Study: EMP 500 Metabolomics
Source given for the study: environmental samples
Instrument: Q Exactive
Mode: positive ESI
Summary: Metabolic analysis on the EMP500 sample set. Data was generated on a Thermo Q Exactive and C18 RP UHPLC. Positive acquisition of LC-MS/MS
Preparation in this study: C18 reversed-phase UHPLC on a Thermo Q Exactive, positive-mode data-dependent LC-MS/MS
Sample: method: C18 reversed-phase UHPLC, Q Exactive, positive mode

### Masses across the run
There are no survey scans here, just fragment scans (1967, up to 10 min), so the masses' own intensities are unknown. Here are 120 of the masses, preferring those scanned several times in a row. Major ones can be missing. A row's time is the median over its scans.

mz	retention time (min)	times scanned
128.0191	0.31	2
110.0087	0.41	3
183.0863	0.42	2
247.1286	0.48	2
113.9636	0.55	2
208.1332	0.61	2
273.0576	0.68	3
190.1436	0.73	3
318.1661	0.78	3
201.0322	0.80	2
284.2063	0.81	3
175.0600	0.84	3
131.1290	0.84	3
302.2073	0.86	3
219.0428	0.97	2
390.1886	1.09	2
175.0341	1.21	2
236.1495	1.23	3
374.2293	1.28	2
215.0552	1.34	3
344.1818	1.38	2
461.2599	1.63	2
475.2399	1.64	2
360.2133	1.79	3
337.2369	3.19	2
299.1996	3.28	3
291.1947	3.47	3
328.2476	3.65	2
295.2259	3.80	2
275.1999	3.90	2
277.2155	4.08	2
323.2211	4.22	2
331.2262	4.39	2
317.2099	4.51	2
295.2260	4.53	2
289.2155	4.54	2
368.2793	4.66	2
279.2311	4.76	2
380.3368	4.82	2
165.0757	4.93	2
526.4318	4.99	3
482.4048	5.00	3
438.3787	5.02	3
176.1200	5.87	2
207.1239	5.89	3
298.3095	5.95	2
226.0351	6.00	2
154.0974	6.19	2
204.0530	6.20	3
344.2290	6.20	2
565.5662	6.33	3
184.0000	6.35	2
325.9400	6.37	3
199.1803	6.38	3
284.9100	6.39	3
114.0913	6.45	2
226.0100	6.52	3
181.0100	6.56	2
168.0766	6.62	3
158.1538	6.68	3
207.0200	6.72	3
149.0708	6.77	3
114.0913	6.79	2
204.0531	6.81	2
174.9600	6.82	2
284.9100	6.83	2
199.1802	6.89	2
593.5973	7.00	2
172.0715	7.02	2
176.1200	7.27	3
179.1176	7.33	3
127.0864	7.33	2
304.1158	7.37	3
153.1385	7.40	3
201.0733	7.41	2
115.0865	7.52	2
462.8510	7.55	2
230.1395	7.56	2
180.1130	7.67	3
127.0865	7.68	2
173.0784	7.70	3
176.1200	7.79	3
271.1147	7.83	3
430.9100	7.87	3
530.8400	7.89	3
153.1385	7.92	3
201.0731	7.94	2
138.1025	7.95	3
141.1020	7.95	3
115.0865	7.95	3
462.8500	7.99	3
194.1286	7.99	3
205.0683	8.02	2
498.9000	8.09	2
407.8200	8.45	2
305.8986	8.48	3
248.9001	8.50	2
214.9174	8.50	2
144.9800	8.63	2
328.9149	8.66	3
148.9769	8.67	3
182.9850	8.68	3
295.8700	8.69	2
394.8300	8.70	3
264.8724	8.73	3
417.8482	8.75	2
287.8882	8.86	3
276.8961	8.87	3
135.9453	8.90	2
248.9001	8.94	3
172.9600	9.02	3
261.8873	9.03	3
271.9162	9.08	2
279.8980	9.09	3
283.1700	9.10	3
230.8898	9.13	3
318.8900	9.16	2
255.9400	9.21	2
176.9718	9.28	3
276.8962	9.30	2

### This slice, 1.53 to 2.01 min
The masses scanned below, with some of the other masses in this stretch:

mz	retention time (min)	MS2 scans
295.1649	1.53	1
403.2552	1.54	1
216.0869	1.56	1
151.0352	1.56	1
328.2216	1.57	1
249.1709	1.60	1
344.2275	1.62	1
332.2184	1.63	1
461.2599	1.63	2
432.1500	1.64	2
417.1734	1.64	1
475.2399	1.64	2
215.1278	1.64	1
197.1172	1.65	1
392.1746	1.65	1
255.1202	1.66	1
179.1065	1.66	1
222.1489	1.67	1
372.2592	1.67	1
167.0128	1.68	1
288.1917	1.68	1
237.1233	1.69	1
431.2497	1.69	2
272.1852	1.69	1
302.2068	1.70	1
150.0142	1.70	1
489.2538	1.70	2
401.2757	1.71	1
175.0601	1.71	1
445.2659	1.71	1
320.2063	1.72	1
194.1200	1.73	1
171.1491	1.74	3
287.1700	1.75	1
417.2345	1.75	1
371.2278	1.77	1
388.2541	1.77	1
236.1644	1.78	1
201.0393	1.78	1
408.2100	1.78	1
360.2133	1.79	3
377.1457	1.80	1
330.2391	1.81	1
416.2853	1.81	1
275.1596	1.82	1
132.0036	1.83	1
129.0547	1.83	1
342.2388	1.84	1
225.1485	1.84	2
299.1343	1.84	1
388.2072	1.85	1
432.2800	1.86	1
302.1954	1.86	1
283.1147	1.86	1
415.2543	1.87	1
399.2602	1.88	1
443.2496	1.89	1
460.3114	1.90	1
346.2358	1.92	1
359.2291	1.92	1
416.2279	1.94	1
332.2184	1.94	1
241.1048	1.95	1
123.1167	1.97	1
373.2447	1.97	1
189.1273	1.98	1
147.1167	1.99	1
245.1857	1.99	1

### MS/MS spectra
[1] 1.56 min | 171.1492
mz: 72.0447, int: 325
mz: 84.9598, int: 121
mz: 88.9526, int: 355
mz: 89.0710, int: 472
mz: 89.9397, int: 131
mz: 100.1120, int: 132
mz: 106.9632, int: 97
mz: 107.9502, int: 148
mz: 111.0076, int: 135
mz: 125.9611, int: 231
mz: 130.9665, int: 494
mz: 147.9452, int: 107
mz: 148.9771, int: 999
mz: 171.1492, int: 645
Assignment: Tentative composition C9H19N2O+. Much of the strong signal is not assigned to this ion.

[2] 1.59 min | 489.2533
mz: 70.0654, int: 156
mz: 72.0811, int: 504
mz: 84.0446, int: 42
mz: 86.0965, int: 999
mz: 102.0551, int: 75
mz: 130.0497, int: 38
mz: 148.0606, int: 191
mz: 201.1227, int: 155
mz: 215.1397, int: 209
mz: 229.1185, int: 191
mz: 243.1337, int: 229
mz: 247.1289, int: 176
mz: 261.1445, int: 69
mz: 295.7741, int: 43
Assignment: C21H37N4O9+; most likely C21H36N4O9 as [M+H]+. No structure assigned. (p = 0.88). Likely class: Polypeptides.
Peak formulas, by exact mass:
  261.1445 C11H21N2O5+
  247.1289 C10H19N2O5+
  243.1337 C11H19N2O4+
  229.1185 C10H17N2O4+
  215.1397 C10H19N2O3+
  201.1227 C9H17N2O3+
  148.0606 C5H10NO4+
  102.0551 C4H8NO2+
  86.0965 C5H12N+
  84.0446 C4H6NO+
  72.0811 C4H10N+
  70.0654 C4H8N+

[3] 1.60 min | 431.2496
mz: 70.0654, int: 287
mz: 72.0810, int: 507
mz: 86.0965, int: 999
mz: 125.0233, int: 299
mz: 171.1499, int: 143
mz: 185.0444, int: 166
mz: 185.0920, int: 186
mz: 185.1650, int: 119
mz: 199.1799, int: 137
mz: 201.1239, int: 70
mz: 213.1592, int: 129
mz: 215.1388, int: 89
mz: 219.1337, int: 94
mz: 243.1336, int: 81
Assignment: Tentative composition C19H35N4O7+. This scan alone may not settle the call. (p = 0.78).
Peak formulas, by exact mass:
  243.1336 C11H19N2O4+
  219.1337 C9H19N2O4+
  215.1388 C10H19N2O3+
  213.1592 C11H21N2O2+
  201.1239 C9H17N2O3+
  199.1799 C11H23N2O+
  185.1650 C10H21N2O+
  185.0920 C8H13N2O3+
  185.0444 C8H9O5+
  171.1499 C9H19N2O+
  125.0233 C6H5O3+
  86.0965 C5H12N+
  72.0810 C4H10N+
  70.0654 C4H8N+

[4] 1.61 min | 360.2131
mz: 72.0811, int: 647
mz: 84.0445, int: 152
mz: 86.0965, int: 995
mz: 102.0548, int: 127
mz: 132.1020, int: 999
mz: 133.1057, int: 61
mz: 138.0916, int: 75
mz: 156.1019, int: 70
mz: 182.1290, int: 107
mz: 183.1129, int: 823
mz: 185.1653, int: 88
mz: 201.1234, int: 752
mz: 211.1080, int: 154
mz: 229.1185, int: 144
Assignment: [M+H]+ of C16H29N3O6; a weak lead is Glu-Val-Leu, CC(C)CC(NC(=O)C(NC(=O)C(N)CCC(=O)O)C(C)C)C(=O)O or something close to it. (p = 0.52).
Peak formulas, by exact mass:
  229.1185 C10H17N2O4+
  211.1080 C10H15N2O3+
  201.1234 C9H17N2O3+
  185.1653 C10H21N2O+
  183.1129 C9H15N2O2+
  182.1290 C9H16N3O+
  156.1019 C8H14NO2+
  138.0916 C8H12NO+
  132.1020 C6H14NO2+
  102.0548 C4H8NO2+
  86.0965 C5H12N+
  84.0445 C4H6NO+
  72.0811 C4H10N+
Candidates for C16H29N3O6 [M+H]+, with the chance of each:
  Glu-Val-Leu, CC(C)CC(NC(=O)C(NC(=O)C(N)CCC(=O)O)C(C)C)C(=O)O 0.36
  Glu-Val-Ile, CCC(C)C(NC(=O)C(NC(=O)C(N)CCC(=O)O)C(C)C)C(=O)O 0.05
  other 0.59

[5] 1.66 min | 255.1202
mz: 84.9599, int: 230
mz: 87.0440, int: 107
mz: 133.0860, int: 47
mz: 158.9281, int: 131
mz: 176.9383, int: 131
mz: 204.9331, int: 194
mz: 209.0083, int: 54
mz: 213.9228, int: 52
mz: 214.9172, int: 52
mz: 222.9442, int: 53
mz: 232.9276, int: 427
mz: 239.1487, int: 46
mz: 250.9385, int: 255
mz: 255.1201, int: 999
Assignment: Reads as inorganic or metal-containing ion. (p = 0.80)

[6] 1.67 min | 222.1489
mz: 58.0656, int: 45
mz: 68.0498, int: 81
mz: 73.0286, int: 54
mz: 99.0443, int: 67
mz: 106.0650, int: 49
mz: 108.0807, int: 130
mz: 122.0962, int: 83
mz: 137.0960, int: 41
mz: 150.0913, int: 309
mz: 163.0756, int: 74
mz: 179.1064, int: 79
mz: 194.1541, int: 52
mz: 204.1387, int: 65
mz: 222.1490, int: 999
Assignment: The ion is C13H20NO2+. (p = 1.00).
Peak formulas, by exact mass:
  222.1490 C13H20NO2+ (precursor)
  204.1387 C13H18NO+ (H2O lost)
  194.1541 C12H20NO+ (CO lost)
  179.1064 C11H15O2+ (C2H5N lost)
  163.0756 C10H11O2+ (C3H9N lost)
  150.0913 C9H12NO+ (C4H8O lost)
  137.0960 C9H13O+ (C4H7NO lost)
  122.0962 C8H12N+
  108.0807 C7H10N+
  106.0650 C7H8N+
  99.0443 C5H7O2+
  73.0286 C3H5O2+
  68.0498 C4H6N+
  58.0656 C3H8N+

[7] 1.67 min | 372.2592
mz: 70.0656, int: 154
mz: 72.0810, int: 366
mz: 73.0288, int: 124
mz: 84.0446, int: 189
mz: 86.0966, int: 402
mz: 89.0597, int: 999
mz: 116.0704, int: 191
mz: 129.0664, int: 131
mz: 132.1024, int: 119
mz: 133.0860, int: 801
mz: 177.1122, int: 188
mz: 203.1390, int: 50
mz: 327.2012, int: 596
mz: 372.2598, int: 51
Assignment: Tentative composition C16H38NO8+. This scan alone may not settle the call. (p = 0.78).
Peak formulas, by exact mass:
  372.2598 C16H38NO8+ (precursor)
  327.2012 C14H31O8+ (C2H7N lost)
  177.1122 C8H17O4+
  133.0860 C6H13O3+
  132.1024 C6H14NO2+
  116.0704 C5H10NO2+
  89.0597 C4H9O2+
  86.0966 C5H12N+
  84.0446 C4H6NO+
  73.0288 C3H5O2+
  72.0810 C4H10N+
  70.0656 C4H8N+

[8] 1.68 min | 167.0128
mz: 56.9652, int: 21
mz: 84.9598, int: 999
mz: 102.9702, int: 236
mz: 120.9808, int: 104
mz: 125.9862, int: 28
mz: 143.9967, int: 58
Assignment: Reads as inorganic or metal-containing ion. (p = 0.80)

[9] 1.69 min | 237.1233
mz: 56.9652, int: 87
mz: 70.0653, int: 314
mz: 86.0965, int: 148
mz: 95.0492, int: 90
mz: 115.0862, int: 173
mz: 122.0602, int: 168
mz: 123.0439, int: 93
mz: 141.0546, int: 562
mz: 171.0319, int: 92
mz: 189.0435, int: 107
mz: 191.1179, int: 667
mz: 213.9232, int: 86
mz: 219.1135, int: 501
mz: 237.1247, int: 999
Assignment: The ion is C12H17N2O3+. (p = 0.97).
Peak formulas, by exact mass:
  237.1247 C12H17N2O3+ (precursor)
  219.1135 C12H15N2O2+ (H2O lost)
  191.1179 C11H15N2O+ (CH2O2 lost)
  141.0546 C7H9O3+ (C5H8N2 lost)
  123.0439 C7H7O2+
  122.0602 C7H8NO+
  115.0862 C5H11N2O+
  95.0492 C6H7O+
  86.0965 C5H12N+
  70.0653 C4H8N+

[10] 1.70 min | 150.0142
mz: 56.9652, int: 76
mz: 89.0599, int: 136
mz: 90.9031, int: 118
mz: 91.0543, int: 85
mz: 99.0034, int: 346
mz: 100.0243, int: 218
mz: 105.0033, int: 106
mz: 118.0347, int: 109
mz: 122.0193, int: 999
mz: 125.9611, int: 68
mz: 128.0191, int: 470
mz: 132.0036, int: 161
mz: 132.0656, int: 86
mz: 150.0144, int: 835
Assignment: Neutral losses: H2O to 132.0036, CO to 122.0193. No formula scored well. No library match.

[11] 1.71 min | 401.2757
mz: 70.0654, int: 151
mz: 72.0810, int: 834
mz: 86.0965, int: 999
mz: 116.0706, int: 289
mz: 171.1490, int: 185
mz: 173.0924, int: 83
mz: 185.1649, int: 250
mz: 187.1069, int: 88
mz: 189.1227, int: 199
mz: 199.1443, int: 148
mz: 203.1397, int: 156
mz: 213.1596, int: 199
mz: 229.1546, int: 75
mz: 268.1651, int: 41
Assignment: C19H37N4O5+; most likely C19H36N4O5 as [M+H]+. No structure assigned. (p = 0.96).
Peak formulas, by exact mass:
  268.1651 C13H22N3O3+
  229.1546 C11H21N2O3+
  213.1596 C11H21N2O2+
  203.1397 C9H19N2O3+
  199.1443 C10H19N2O2+
  189.1227 C8H17N2O3+
  187.1069 C8H15N2O3+
  185.1649 C10H21N2O+
  173.0924 C7H13N2O3+
  171.1490 C9H19N2O+
  116.0706 C5H10NO2+
  86.0965 C5H12N+
  72.0810 C4H10N+
  70.0654 C4H8N+
Candidates for C19H36N4O5 [M+H]+, with the chance of each:
  CCC(C)C(NC(=O)C(NC(=O)C(N)C(C)C)C(C)C)C(=O)NC(C)C(=O)O 0.13
  CCC(C)C(NC(=O)C(C)NC(=O)C(NC(=O)C(N)C(C)C)C(C)C)C(=O)O (in silico) 0.06
  CC(C)CC(NC(=O)C(C)NC(=O)C(NC(=O)C(N)C(C)C)C(C)C)C(=O)O (in silico) 0.05
  other 0.76

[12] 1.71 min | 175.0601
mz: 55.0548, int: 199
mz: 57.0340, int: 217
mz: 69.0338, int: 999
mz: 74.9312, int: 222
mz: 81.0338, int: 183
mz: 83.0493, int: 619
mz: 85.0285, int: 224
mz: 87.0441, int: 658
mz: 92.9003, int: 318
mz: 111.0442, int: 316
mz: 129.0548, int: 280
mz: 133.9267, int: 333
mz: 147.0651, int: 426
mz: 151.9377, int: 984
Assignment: C7H11O5+; most likely C7H10O5 as [M+H]+. No structure assigned. (p = 0.72).
Peak formulas, by exact mass:
  147.0651 C6H11O4+ (CO lost)
  129.0548 C6H9O3+ (CH2O2 lost)
  111.0442 C6H7O2+ (CH2O2 + H2O lost)
  87.0441 C4H7O2+ (C3H4O3 lost)
  85.0285 C4H5O2+ (C3H6O3 lost)
  83.0493 C5H7O+ (C2H4O4 lost)
  81.0338 C5H5O+ (C2H6O4 lost)
  69.0338 C4H5O+
  57.0340 C3H5O+
  55.0548 C4H7+
Candidates, with the chance of each:
  O=COC1COC2C(O)COC12 as [M+H]+ 0.41
  [2-(3,4-dihydroxyoxolan-2-yl)-2-hydroxyethyl] formate, O=COCC(O)C1OCC(O)C1O as [M+H-H2O]+ 0.06
  3,5,10,11-tetraoxatricyclo[6.2.1.02,6]undecan-7-ol, OC1C2COC(O2)C2OCOC12 as [M+H]+ 0.06
  other 0.47

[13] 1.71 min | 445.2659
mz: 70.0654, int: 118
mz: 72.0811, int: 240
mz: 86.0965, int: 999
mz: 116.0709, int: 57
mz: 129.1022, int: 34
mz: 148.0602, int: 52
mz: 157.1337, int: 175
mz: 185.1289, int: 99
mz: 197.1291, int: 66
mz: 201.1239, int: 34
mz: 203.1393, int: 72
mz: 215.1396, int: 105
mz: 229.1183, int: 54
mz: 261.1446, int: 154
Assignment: C20H37N4O7+; most likely C20H36N4O7 as [M+H]+. No structure assigned. (p = 0.96).
Peak formulas, by exact mass:
  261.1446 C11H21N2O5+
  229.1183 C10H17N2O4+
  215.1396 C10H19N2O3+
  203.1393 C9H19N2O3+
  197.1291 C10H17N2O2+
  185.1289 C9H17N2O2+
  157.1337 C8H17N2O+
  148.0602 C5H10NO4+
  116.0709 C5H10NO2+
  86.0965 C5H12N+
  72.0811 C4H10N+
  70.0654 C4H8N+

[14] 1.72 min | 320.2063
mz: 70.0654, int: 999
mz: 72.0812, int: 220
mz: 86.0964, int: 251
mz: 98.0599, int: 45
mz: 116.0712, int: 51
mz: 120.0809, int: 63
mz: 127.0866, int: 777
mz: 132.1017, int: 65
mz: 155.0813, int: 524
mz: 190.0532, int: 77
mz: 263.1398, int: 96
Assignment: Tentative composition C15H30NO6+. This ion alone may not settle the call. (p = 0.80).
Peak formulas, by exact mass:
  132.1017 C6H14NO2+
  120.0809 C8H10N+
  116.0712 C5H10NO2+
  98.0599 C5H8NO+
  86.0964 C5H12N+
  72.0812 C4H10N+
  70.0654 C4H8N+

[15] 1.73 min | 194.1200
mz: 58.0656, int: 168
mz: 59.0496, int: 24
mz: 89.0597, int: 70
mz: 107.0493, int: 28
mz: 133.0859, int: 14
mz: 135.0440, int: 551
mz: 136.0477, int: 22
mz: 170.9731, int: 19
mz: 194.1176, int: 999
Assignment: C11H16NO2+; most likely C11H15NO2 as [M+H]+. No structure assigned. (p = 0.84).
Peak formulas, by exact mass:
  194.1176 C11H16NO2+ (precursor)
  135.0440 C8H7O2+ (C3H9N lost)
  107.0493 C7H7O+ (C4H9NO lost)
  59.0496 C3H7O+
  58.0656 C3H8N+
Candidates for C11H15NO2 [M+H]+, with the chance of each:
  Butyl 4-aminobenzoate, CCCCOC(=O)c1ccc(N)cc1 0.20
  pentyl pyridine-4-carboxylate, CCCCCOC(=O)c1ccncc1 0.04
  other 0.76

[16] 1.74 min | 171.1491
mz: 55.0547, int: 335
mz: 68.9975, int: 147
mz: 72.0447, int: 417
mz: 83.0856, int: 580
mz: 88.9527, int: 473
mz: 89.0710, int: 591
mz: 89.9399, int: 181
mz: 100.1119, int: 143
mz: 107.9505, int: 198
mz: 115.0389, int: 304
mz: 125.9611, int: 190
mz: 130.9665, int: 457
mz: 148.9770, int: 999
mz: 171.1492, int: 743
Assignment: The ion is C9H19N2O+. Much of the strong signal is not assigned to this ion.

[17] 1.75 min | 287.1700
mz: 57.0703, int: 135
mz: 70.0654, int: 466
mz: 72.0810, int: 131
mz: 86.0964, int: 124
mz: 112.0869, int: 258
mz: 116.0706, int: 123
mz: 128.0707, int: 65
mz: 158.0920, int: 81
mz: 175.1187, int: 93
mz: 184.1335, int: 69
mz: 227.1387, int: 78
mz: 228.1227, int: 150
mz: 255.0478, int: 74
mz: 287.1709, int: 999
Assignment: C12H23N4O4+; most likely C12H22N4O4 as [M+H]+. No structure assigned. (p = 0.94). Likely class: Carboxylic acids and derivatives.
Peak formulas, by exact mass:
  287.1709 C12H23N4O4+ (precursor)
  228.1227 C11H18NO4+ (CH5N3 lost)
  227.1387 C11H19N2O3+ (CH4N2O lost)
  184.1335 C10H18NO2+
  175.1187 C6H15N4O2+
  158.0920 C6H12N3O2+
  128.0707 C6H10NO2+
  116.0706 C5H10NO2+
  112.0869 C5H10N3+
  86.0964 C5H12N+
  72.0810 C4H10N+
  70.0654 C4H8N+
  57.0703 C4H9+

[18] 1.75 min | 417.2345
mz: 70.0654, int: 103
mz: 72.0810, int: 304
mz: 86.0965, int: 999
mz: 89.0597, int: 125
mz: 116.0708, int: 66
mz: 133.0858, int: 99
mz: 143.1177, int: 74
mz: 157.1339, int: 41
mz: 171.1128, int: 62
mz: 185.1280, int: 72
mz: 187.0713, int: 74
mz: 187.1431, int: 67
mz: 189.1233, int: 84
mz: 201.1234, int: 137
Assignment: C18H33N4O7+; most likely C18H32N4O7 as [M+H]+. No structure assigned. (p = 0.93). Likely class: Polypeptides.
Peak formulas, by exact mass:
  201.1234 C9H17N2O3+
  189.1233 C8H17N2O3+
  187.1431 C9H19N2O2+
  187.0713 C7H11N2O4+
  185.1280 C9H17N2O2+
  171.1128 C8H15N2O2+
  157.1339 C8H17N2O+
  143.1177 C7H15N2O+
  133.0858 C6H13O3+
  116.0708 C5H10NO2+
  89.0597 C4H9O2+
  86.0965 C5H12N+
  72.0810 C4H10N+
  70.0654 C4H8N+

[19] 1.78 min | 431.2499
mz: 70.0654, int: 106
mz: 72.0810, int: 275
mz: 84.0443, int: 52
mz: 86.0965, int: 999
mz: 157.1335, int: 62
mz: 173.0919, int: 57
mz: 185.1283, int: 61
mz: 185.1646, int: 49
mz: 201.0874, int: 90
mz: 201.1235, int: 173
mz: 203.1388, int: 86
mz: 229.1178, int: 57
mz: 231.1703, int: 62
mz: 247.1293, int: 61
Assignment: [M+H]+ of C19H34N4O7; a weak lead is CCC(C)C(N)C(=O)NC(C)C(=O)NC(C(=O)NC(CCC(=O)O)C(=O)O)C(C)C or something close to it. (p = 0.51).
Peak formulas, by exact mass:
  247.1293 C10H19N2O5+
  231.1703 C11H23N2O3+
  229.1178 C10H17N2O4+
  203.1388 C9H19N2O3+
  201.1235 C9H17N2O3+
  201.0874 C8H13N2O4+
  185.1646 C10H21N2O+
  185.1283 C9H17N2O2+
  173.0919 C7H13N2O3+
  157.1335 C8H17N2O+
  86.0965 C5H12N+
  84.0443 C4H6NO+
  72.0810 C4H10N+
  70.0654 C4H8N+

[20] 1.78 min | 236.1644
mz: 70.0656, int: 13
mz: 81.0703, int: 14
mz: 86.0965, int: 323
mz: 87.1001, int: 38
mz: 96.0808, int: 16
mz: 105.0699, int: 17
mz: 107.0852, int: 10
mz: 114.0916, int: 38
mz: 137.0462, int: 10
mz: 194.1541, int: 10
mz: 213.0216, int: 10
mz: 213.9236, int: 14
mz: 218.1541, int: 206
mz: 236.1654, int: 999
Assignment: C14H22NO2+; most likely C14H21NO2 as [M+H]+. No structure assigned. (p = 0.84).
Peak formulas, by exact mass:
  236.1654 C14H22NO2+ (precursor)
  218.1541 C14H20NO+ (H2O lost)
  114.0916 C6H12NO+
  105.0699 C8H9+
  96.0808 C6H10N+
  86.0965 C5H12N+
  81.0703 C6H9+

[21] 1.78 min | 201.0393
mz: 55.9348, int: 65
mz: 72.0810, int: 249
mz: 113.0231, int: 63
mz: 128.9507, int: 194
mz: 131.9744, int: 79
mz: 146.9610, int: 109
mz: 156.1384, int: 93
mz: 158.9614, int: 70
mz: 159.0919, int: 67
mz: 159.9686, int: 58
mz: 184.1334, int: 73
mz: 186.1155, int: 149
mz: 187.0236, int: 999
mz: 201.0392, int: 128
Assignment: Tentative composition C8H9O6+. (p = 0.61).
Peak formulas, by exact mass:
  201.0392 C8H9O6+ (precursor)
  187.0236 C7H7O6+ (CH2 lost)
  113.0231 C5H5O3+ (C3H4O3 lost)

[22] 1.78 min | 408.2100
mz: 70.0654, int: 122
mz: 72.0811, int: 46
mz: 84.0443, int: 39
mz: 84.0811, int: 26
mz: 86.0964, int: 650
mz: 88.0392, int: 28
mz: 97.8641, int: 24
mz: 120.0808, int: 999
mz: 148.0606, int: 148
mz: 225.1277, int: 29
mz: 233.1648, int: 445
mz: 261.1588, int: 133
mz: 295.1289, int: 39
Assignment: C20H30N3O6+; most likely C20H29N3O6 as [M+H]+. No structure assigned. (p = 0.99). Likely class: Polypeptides.
Peak formulas, by exact mass:
  261.1588 C15H21N2O2+
  233.1648 C14H21N2O+
  148.0606 C5H10NO4+
  120.0808 C8H10N+
  86.0964 C5H12N+
  72.0811 C4H10N+
  70.0654 C4H8N+
Candidates for C20H29N3O6 [M+H]+, with the chance of each:
  Leu-Phe-Glu, CC(C)CC(N)C(=O)NC(Cc1ccccc1)C(=O)NC(CCC(=O)O)C(=O)O 0.28
  Ile-Phe-Glu, CCC(C)C(N)C(=O)NC(Cc1ccccc1)C(=O)NC(CCC(=O)O)C(=O)O 0.17
  other 0.55

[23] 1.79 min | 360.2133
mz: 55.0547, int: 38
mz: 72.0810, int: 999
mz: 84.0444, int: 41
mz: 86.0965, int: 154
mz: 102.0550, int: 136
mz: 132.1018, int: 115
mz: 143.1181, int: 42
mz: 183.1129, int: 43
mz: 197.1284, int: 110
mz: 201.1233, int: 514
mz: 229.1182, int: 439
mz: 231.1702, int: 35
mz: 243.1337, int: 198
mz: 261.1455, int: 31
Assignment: C16H30N3O6+; most likely C16H29N3O6 as [M+H]+. No structure assigned. (p = 0.96).
Peak formulas, by exact mass:
  243.1337 C11H19N2O4+
  229.1182 C10H17N2O4+
  201.1233 C9H17N2O3+
  197.1284 C10H17N2O2+
  183.1129 C9H15N2O2+
  143.1181 C7H15N2O+
  132.1018 C6H14NO2+
  102.0550 C4H8NO2+
  86.0965 C5H12N+
  84.0444 C4H6NO+
  72.0810 C4H10N+
Candidates for C16H29N3O6 [M+H]+, with the chance of each:
  Val-Glu-Ile, CCC(C)C(NC(=O)C(CCC(=O)O)NC(=O)C(N)C(C)C)C(=O)O 0.07
  Glu-Val-Ile, CCC(C)C(NC(=O)C(NC(=O)C(N)CCC(=O)O)C(C)C)C(=O)O 0.03
  other 0.90

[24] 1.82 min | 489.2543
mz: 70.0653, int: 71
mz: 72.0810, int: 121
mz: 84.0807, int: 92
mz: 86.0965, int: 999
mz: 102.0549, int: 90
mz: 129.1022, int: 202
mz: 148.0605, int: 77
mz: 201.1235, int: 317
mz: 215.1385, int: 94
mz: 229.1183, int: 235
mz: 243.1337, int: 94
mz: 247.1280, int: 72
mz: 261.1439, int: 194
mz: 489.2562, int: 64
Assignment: C21H37N4O9+; most likely C21H36N4O9 as [M+H]+. No structure assigned. (p = 0.97). Likely class: Polypeptides.
Peak formulas, by exact mass:
  489.2562 C21H37N4O9+ (precursor)
  261.1439 C11H21N2O5+
  247.1280 C10H19N2O5+
  243.1337 C11H19N2O4+
  229.1183 C10H17N2O4+
  215.1385 C10H19N2O3+
  201.1235 C9H17N2O3+
  148.0605 C5H10NO4+
  129.1022 C6H13N2O+
  102.0549 C4H8NO2+
  86.0965 C5H12N+
  84.0807 C5H10N+
  72.0810 C4H10N+
  70.0653 C4H8N+

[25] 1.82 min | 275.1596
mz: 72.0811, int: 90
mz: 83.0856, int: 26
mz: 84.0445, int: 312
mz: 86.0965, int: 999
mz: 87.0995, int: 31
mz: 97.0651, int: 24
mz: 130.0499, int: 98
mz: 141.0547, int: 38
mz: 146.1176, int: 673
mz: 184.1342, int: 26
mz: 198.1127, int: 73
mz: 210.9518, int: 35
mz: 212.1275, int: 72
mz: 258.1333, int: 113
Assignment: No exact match. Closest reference: gamma-Glutamylleucine, CC(C)CC(NC(=O)CCC(N)C(=O)O)C(=O)O ([M+H]+ 261.1445), shifted by +14.0157 (+CH2). So [M+H]+ of C12H22N2O5. Suggests one more CH2 (methylated form or homolog). The link is tentative.
Peak formulas, by exact mass:
  258.1333 C12H20NO5+ (NH3 lost)
  212.1275 C11H18NO3+ (CH5NO2 lost)
  198.1127 C10H16NO3+ (C2H7NO2 lost)
  184.1342 C10H18NO2+ (C2H5NO3 lost)
  146.1176 C7H16NO2+
  130.0499 C5H8NO3+
  86.0965 C5H12N+
  84.0445 C4H6NO+

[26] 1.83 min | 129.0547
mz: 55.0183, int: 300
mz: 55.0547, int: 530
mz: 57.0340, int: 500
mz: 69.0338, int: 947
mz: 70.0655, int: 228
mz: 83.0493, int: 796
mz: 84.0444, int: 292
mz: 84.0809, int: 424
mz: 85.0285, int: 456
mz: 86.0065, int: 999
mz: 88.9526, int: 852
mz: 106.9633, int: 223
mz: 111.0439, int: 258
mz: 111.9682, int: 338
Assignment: Neutral losses: H2O to 111.0439, CH2O2 to 83.0493, C2H4O2 to 69.0338, C2H2O3 to 55.0547. Low-mass fragments fit 85.0285 C4H5O2+, 84.0444 C4H6NO+, 83.0493 C5H7O+, 69.0338 C4H5O+, 57.0340 C3H5O+, 55.0547 C4H7+, 55.0183 C3H3O+. Commonly read as 84.0444 (glutamate or glutamine fragment), though other structures fit. No formula scored well. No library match.

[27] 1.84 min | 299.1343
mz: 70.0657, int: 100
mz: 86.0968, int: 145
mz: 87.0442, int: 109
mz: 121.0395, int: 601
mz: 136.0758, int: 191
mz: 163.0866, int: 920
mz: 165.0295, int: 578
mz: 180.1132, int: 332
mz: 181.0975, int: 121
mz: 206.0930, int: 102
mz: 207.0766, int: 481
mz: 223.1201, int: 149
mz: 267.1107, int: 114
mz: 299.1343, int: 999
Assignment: C12H19N4O5+ fits the precursor's mass; [M+H]+ of C12H18N4O5. Structure not assigned.
Peak formulas, by exact mass:
  299.1343 C12H19N4O5+ (precursor)
  207.0766 C10H11N2O3+ (C2H8N2O2 lost)
  206.0930 C10H12N3O2+ (C2H7NO3 lost)
  181.0975 C9H13N2O2+
  180.1132 C9H14N3O+
  165.0295 C7H5N2O3+
  163.0866 C9H11N2O+
  136.0758 C8H10NO+
  121.0395 C6H5N2O+
  87.0442 C4H7O2+
  86.0968 C5H12N+
  70.0657 C4H8N+

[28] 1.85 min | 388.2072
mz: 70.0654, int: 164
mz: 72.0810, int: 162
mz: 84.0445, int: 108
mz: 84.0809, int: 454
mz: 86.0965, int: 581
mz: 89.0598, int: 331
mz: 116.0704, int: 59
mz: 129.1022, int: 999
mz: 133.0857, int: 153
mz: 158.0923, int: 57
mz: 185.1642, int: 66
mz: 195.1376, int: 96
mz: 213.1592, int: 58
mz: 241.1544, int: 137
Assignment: Low-mass fragments fit 158.0923 C6H12N3O2+, 116.0704 C5H10NO2+, 89.0598 C4H9O2+, 86.0965 C5H12N+, 84.0809 C5H10N+, 84.0445 C4H6NO+, 72.0810 C4H10N+, 70.0654 C4H8N+. Commonly read as 89.0598 (polyethylene glycol unit), 86.0965 (leucine or isoleucine immonium), 84.0809 (lysine or pipecolate immonium), though other structures fit. Formula candidates: C17H30N3O7+ 0.36. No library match.

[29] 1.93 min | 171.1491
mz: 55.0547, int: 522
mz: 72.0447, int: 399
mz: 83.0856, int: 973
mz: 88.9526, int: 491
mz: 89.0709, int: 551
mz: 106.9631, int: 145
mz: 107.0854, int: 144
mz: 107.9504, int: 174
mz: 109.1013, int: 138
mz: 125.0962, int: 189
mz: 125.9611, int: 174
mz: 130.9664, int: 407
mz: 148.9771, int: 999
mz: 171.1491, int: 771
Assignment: Tentative composition C9H19N2O+. (p = 0.88).
Peak formulas, by exact mass:
  171.1491 C9H19N2O+ (precursor)
  125.0962 C8H13O+ (CH6N2 lost)
  109.1013 C8H13+ (CH6N2O lost)
  107.0854 C8H11+
  89.0709 C3H9N2O+ (C6H10 lost)
  83.0856 C6H11+ (C3H8N2O lost)
  72.0447 C3H6NO+ (C6H13N lost)
  55.0547 C4H7+

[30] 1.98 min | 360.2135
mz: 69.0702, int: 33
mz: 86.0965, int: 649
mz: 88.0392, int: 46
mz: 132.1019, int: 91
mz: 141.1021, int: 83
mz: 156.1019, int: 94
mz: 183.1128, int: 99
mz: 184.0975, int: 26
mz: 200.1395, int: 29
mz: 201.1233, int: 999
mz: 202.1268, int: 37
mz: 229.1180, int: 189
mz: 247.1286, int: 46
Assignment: C16H30N3O6+; most likely C16H29N3O6 as [M+H]+. No structure assigned. (p = 0.97).
Peak formulas, by exact mass:
  247.1286 C10H19N2O5+
  229.1180 C10H17N2O4+
  201.1233 C9H17N2O3+
  183.1128 C9H15N2O2+
  156.1019 C8H14NO2+
  141.1021 C7H13N2O+
  132.1019 C6H14NO2+
  88.0392 C3H6NO2+
  86.0965 C5H12N+
Candidates for C16H29N3O6 [M+H]+, with the chance of each:
  Ile-Asp-Ile, CCC(C)C(N)C(=O)NC(CC(=O)O)C(=O)NC(C(=O)O)C(C)CC 0.13
  Leu-Asp-Ile, CCC(C)C(NC(=O)C(CC(=O)O)NC(=O)C(N)CC(C)C)C(=O)O 0.08
  Ile-Asp-Leu, CCC(C)C(N)C(=O)NC(CC(=O)O)C(=O)NC(CC(C)C)C(=O)O 0.06
  Leu-Asp-Leu, CC(C)CC(N)C(=O)NC(CC(=O)O)C(=O)NC(CC(C)C)C(=O)O 0.06
  other 0.67

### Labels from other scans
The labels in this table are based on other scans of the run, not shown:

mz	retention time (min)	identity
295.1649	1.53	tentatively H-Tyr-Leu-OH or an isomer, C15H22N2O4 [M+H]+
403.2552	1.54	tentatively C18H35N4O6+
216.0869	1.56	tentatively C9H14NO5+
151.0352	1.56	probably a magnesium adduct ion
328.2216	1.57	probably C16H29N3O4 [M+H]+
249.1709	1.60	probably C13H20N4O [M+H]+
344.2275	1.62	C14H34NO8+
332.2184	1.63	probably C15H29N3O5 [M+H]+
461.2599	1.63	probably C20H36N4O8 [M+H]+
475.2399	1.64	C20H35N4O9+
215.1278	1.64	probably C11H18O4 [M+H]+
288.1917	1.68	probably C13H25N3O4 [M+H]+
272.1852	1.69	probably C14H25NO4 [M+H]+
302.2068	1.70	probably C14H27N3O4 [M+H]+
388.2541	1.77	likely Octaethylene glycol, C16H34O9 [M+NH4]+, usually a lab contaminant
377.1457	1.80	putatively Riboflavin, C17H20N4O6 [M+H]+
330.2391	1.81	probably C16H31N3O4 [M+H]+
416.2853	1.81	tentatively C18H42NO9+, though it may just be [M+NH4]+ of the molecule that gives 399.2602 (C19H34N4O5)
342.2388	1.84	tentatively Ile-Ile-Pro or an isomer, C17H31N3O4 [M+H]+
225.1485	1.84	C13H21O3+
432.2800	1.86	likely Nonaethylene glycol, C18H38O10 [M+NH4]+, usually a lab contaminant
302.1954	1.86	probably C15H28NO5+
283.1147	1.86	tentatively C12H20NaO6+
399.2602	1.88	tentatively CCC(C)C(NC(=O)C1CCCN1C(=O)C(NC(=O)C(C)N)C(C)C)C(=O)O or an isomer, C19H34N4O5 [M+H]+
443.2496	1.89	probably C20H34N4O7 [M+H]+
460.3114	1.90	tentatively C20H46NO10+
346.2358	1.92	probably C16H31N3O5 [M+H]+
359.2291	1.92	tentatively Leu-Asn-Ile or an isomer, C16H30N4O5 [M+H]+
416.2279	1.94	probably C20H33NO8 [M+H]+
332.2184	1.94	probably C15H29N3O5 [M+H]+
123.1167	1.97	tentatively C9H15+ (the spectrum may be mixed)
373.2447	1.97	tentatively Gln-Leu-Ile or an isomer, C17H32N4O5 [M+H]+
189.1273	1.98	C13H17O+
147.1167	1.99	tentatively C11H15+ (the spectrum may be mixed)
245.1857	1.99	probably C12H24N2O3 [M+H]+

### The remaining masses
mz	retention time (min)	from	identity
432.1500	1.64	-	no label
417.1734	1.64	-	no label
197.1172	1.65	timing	probably [M+H-H2O]+ of the molecule that gives 215.1278 (C11H18O4)
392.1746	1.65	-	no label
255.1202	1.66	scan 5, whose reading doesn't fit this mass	no label
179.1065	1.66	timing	probably [M+H-2H2O]+ of the molecule that gives 215.1278 (C11H18O4)
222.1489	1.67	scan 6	C13H20NO2+
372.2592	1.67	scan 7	tentatively C16H38NO8+
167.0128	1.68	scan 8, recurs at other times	probably an inorganic or metal-containing ion (perhaps background, or a peak's tail)
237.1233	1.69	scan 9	C12H17N2O3+
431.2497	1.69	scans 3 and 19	tentatively CCC(C)C(N)C(=O)NC(C)C(=O)NC(C(=O)NC(CCC(=O)O)C(=O)O)C(C)C or an isomer, C19H34N4O7 [M+H]+
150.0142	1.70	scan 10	no label
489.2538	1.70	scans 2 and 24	probably C21H36N4O9 [M+H]+
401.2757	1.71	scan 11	probably C19H36N4O5 [M+H]+
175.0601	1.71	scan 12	probably C7H10O5 [M+H]+
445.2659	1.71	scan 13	probably C20H36N4O7 [M+H]+
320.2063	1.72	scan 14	tentatively C15H30NO6+
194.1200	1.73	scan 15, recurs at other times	probably C11H15NO2 [M+H]+ (perhaps background, or a peak's tail)
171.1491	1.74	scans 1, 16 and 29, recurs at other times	tentatively C9H19N2O+ (the spectrum may be mixed) (perhaps background, or a peak's tail)
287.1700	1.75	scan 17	probably C12H22N4O4 [M+H]+
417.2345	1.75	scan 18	probably C18H32N4O7 [M+H]+
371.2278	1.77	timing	probably [M+H]+ of the molecule that gives 388.2541 (likely Octaethylene glycol), usually a lab contaminant
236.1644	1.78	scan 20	probably C14H21NO2 [M+H]+
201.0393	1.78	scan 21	tentatively C8H9O6+
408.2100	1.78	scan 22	probably C20H29N3O6 [M+H]+
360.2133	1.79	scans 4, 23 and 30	tentatively Glu-Val-Leu or an isomer, C16H29N3O6 [M+H]+
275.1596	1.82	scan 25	probably C12H22N2O5 [M+H]+
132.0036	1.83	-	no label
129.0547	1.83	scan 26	no label
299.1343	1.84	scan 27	probably C12H18N4O5 [M+H]+
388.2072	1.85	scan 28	no label
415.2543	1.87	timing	probably [M+H]+ of the molecule that gives 432.2800 (likely Nonaethylene glycol), usually a lab contaminant
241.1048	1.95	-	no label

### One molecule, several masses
- At 1.64 min, 3 masses probably come from one molecule, C11H18O4: 215.1278 [M+H]+, 197.1172 [M+H-H2O]+ and 179.1065 [M+H-2H2O]+.
- At 1.77 min, 2 masses probably come from one molecule, likely Octaethylene glycol (C16H34O9), usually a lab contaminant: 388.2541 [M+NH4]+ and 371.2278 [M+H]+.
- At 1.86 min, 2 masses probably come from one molecule, likely Nonaethylene glycol (C18H38O10), usually a lab contaminant: 432.2800 [M+NH4]+ and 415.2543 [M+H]+.